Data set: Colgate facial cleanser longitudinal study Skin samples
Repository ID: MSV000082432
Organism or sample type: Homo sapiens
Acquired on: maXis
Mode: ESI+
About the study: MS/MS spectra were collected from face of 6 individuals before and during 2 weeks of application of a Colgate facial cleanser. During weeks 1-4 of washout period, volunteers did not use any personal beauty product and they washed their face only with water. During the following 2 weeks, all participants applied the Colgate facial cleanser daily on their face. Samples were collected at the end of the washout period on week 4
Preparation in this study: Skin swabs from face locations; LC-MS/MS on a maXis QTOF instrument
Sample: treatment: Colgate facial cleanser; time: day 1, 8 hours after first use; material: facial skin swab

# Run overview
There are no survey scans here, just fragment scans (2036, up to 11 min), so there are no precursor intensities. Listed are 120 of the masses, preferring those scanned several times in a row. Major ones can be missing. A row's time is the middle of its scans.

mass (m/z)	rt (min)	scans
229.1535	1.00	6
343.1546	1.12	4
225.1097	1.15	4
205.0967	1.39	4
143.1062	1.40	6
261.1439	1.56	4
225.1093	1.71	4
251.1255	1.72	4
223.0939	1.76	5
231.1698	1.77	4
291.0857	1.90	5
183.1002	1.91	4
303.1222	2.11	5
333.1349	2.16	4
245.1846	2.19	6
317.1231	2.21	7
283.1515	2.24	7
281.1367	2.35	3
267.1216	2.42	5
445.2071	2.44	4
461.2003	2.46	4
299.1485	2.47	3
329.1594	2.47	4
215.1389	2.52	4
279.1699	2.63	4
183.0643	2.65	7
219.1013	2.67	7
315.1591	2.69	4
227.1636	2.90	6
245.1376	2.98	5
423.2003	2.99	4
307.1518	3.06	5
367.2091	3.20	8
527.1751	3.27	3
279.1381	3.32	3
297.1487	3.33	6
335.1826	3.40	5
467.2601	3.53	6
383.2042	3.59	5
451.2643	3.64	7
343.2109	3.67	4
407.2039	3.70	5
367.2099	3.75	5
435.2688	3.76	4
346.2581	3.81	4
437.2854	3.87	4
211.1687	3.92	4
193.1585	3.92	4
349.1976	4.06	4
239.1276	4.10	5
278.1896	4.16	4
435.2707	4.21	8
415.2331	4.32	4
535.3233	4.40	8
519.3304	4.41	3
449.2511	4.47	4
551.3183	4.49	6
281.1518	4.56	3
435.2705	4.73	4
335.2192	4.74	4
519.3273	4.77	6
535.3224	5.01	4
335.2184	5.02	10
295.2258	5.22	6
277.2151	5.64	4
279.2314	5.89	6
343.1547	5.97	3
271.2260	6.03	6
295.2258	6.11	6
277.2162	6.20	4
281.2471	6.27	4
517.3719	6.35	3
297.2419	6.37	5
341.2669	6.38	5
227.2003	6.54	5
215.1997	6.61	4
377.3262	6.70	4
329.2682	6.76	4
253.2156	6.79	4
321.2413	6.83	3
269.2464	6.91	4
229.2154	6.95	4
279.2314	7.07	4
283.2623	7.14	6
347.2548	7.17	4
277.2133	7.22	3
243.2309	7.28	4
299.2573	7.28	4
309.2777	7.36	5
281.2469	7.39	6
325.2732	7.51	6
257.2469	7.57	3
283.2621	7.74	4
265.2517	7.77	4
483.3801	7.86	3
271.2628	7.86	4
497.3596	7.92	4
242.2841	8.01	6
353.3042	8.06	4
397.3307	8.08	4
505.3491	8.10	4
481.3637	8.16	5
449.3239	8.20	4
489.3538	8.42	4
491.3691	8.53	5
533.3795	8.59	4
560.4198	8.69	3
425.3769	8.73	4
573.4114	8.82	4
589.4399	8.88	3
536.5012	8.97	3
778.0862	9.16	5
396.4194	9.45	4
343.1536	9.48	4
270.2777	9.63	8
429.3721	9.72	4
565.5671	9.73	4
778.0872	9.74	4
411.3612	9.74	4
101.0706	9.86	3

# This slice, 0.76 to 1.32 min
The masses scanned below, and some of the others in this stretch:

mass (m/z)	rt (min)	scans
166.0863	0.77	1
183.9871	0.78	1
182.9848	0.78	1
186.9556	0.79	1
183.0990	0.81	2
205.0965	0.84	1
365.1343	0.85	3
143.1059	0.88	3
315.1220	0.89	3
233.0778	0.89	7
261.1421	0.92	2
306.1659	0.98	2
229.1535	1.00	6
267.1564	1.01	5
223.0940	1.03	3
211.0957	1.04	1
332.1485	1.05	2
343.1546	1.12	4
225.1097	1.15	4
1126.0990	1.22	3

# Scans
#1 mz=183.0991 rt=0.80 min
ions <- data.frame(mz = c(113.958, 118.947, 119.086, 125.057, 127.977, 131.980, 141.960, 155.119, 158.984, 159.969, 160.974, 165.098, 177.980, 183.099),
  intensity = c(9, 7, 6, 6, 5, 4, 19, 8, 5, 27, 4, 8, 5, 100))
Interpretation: Reads as inorganic or metal-containing ion. This scan alone may not settle the call.

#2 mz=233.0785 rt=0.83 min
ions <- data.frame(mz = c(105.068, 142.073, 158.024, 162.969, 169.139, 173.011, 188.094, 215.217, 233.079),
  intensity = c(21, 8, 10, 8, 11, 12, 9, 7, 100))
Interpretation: Tentative composition C11H14NaO4+. This scan alone may not settle the call.

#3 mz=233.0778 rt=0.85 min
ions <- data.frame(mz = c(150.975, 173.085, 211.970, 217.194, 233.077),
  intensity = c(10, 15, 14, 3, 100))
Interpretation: Tentative composition C11H14NaO4+. This scan alone may not settle the call.

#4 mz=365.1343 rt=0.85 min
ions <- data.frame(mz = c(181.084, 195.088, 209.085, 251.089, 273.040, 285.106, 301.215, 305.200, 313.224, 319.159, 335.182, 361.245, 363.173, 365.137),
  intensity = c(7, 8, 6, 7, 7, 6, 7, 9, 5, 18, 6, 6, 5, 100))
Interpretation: Tentative composition C20H22NaO5+. This ion alone may not settle the call.

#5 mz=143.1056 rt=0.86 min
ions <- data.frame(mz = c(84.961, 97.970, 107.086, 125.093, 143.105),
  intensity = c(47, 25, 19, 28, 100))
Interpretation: Tentative composition C8H15O2+. This scan alone may not settle the call.

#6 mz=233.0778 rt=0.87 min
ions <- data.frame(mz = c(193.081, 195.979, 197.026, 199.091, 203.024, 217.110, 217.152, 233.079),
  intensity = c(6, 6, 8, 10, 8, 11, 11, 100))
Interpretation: Tentative composition C11H14NaO4+. This scan alone may not settle the call.

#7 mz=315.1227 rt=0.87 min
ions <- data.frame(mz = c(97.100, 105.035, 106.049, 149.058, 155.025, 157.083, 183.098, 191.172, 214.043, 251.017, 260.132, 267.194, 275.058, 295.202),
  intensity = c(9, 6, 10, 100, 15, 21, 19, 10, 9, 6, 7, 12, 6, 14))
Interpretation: Ion formula C18H19O5+; adduct and structure open. This scan alone may not settle the call. Much of the strong signal is not assigned to this ion.

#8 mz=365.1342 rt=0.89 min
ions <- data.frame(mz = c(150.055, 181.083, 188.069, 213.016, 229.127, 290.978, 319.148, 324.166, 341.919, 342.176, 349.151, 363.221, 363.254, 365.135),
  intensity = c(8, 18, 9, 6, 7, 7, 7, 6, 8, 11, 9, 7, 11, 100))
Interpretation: Tentative composition C20H22NaO5+. This ion alone may not settle the call.

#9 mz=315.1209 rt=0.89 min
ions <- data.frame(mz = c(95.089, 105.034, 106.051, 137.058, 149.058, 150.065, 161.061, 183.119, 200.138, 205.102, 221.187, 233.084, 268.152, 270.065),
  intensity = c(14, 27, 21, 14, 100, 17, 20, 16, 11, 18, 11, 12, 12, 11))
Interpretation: Tentative composition C18H19O5+. Much of the strong signal is not assigned to this ion.

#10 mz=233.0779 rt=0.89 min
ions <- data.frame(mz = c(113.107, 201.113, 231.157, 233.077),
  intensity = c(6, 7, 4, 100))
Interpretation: Tentative composition C11H14NaO4+. This scan alone may not settle the call.

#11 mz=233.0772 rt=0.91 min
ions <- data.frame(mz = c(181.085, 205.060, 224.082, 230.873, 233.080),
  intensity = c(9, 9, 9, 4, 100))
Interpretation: Tentative composition C11H14NaO4+. This scan alone may not settle the call.

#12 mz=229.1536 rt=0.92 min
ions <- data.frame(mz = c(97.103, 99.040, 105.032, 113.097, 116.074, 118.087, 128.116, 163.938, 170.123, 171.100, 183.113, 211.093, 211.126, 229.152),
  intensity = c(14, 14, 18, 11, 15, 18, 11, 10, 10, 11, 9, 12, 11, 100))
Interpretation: Tentative composition C11H21N2O3+. This scan alone may not settle the call.

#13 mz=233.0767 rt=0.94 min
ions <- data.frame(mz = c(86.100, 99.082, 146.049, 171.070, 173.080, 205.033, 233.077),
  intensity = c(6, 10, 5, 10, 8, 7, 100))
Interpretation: Tentative composition C11H14NaO4+. This scan alone may not settle the call.

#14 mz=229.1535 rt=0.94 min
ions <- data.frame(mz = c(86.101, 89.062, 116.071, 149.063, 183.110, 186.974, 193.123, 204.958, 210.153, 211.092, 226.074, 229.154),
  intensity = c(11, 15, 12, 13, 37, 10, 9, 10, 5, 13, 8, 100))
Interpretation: Ion formula C11H21N2O3+; adduct and structure open. This scan alone may not settle the call.

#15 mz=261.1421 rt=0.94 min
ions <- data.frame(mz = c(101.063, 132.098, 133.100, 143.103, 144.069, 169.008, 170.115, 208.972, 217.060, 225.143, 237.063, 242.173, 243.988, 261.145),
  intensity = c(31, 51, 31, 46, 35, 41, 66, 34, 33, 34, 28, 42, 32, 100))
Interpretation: Tentative composition C11H21N2O5+. This scan alone may not settle the call.

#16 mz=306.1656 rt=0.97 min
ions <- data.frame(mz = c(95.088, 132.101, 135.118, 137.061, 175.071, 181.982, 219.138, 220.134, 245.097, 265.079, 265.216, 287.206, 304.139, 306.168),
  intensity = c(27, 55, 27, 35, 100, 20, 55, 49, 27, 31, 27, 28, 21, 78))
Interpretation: Ion formula C12H24N3O6+; adduct and structure open. This scan alone may not settle the call.

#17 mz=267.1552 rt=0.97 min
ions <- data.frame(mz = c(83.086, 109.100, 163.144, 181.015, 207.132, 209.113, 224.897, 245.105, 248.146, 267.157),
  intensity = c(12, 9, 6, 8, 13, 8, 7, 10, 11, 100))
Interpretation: Tentative composition C13H24NaO4+. This scan alone may not settle the call.

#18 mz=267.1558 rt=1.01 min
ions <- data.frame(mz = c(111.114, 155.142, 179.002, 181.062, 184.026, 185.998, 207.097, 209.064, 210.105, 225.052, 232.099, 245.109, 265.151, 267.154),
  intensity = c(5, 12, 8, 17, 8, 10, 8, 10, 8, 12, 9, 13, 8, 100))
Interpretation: Tentative composition C13H24NaO4+. This scan alone may not settle the call.

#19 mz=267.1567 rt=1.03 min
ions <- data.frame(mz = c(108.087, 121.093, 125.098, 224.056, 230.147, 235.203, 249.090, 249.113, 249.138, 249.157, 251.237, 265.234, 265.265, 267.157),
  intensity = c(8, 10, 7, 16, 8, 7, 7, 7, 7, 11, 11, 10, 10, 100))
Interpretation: Tentative composition C15H23O4+. This scan alone may not settle the call.

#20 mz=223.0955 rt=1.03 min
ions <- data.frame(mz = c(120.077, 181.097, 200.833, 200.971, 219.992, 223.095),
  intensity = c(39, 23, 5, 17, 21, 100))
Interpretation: Tentative composition C10H16NaO4+. This scan alone may not settle the call.

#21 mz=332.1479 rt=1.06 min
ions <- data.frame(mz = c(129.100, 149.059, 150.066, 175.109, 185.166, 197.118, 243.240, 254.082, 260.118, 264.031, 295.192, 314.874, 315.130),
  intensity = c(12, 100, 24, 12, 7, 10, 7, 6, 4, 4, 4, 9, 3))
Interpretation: Tentative composition C18H22NO5+.
Possible structures for C18H18O5 [M+NH4]+ (probability): 0.26 Diethylene glycol dibenzoate, O=C(OCCOCCOC(=O)c1ccccc1)c1ccccc1 | 0.74 none of these
Annotated peaks: 149.059: C9H9O2+ | 197.118: C11H17O3+ | 254.082: C15H12NO3+

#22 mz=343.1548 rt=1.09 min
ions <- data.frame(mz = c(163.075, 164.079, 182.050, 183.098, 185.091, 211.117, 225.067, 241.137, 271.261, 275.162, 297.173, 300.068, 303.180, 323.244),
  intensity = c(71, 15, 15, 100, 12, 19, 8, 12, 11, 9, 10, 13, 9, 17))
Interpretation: Tentative composition C20H23O5+. This scan alone may not settle the call. Much of the strong signal is not assigned to this ion.

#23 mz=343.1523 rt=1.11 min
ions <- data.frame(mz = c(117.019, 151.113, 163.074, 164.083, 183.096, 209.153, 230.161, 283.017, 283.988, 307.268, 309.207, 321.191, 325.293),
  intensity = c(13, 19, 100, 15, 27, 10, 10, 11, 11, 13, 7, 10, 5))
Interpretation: Tentatively Di(propylene glycol) dibenzoate, CC(COCC(C)OC(=O)c1ccccc1)OC(=O)c1ccccc1 (C20H22O5, [M+H]+).
Possible structures for C20H22O5 [M+H]+ (probability): 0.56 Di(propylene glycol) dibenzoate, CC(COCC(C)OC(=O)c1ccccc1)OC(=O)c1ccccc1 | 0.44 none of these
Annotated peaks: 117.019: C4H5O4+ | 151.113: C10H15O+ | 163.074: C10H11O2+

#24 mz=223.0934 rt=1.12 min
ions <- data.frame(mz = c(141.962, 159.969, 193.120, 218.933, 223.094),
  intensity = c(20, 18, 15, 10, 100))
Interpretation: Tentative composition C10H16NaO4+. This scan alone may not settle the call.

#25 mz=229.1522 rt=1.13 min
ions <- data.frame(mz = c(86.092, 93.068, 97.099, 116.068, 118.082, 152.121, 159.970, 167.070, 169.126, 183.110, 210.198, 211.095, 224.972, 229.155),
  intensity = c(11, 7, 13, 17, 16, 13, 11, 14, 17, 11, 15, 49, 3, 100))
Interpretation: Ion formula C11H21N2O3+; adduct and structure open. This scan alone may not settle the call. Much of the strong signal is not assigned to this ion.

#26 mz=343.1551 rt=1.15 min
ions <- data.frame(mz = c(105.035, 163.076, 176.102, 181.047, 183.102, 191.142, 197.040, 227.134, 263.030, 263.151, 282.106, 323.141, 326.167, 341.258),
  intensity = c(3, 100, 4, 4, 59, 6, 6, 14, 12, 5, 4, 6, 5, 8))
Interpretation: [M+H]+ of C20H22O5, probably Di(propylene glycol) dibenzoate, CC(COCC(C)OC(=O)c1ccccc1)OC(=O)c1ccccc1.
Possible structures for C20H22O5 [M+H]+ (probability): 0.81 Di(propylene glycol) dibenzoate, CC(COCC(C)OC(=O)c1ccccc1)OC(=O)c1ccccc1 | 0.19 none of these
Annotated peaks: 163.076: C10H11O2+ from *CC(C)OC(=O)c1ccccc1 | 183.102: C10H15O3+ | 191.142: C13H19O+

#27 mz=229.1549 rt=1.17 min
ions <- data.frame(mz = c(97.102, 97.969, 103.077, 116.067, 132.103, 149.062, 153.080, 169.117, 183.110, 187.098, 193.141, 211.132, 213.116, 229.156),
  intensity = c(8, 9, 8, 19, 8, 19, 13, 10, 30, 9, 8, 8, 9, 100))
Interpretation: Ion formula C11H21N2O3+; adduct and structure open. This scan alone may not settle the call.

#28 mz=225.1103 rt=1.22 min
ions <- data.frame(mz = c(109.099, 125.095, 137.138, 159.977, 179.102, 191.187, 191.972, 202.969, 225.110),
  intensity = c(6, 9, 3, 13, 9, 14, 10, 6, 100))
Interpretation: Tentative composition C10H18NaO4+. This scan alone may not settle the call.

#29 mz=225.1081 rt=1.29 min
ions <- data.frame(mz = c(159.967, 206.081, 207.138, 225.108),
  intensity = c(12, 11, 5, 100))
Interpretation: Tentative composition C10H18NaO4+. This scan alone may not settle the call.

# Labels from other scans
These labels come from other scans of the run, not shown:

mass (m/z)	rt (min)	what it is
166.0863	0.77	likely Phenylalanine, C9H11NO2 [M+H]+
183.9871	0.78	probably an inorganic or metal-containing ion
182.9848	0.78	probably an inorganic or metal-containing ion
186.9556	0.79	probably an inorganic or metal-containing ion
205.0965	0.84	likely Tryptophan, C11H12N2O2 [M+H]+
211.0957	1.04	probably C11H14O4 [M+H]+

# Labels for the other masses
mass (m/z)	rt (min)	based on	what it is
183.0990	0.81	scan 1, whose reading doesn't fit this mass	not assigned
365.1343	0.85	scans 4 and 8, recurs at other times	tentatively C20H22NaO5+ (perhaps background, or a peak's tail)
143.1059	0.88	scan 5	tentatively C8H15O2+
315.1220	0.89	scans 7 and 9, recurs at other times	probably C18H19O5+ (the spectrum may be mixed) (perhaps background, or a peak's tail)
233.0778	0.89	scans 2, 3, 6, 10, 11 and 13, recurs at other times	tentatively C11H14NaO4+ (perhaps background, or a peak's tail)
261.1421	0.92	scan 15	tentatively C11H21N2O5+
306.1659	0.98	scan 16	probably C12H24N3O6+
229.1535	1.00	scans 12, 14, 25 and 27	tentatively C11H21N2O3+
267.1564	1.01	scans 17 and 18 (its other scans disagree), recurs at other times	tentatively C13H24NaO4+ (perhaps background, or a peak's tail)
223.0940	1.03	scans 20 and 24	tentatively C10H16NaO4+
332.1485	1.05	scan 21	tentatively C18H22NO5+
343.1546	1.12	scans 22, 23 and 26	likely Di(propylene glycol) dibenzoate, C20H22O5 [M+H]+, usually a lab contaminant
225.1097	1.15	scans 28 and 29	tentatively C10H18NaO4+
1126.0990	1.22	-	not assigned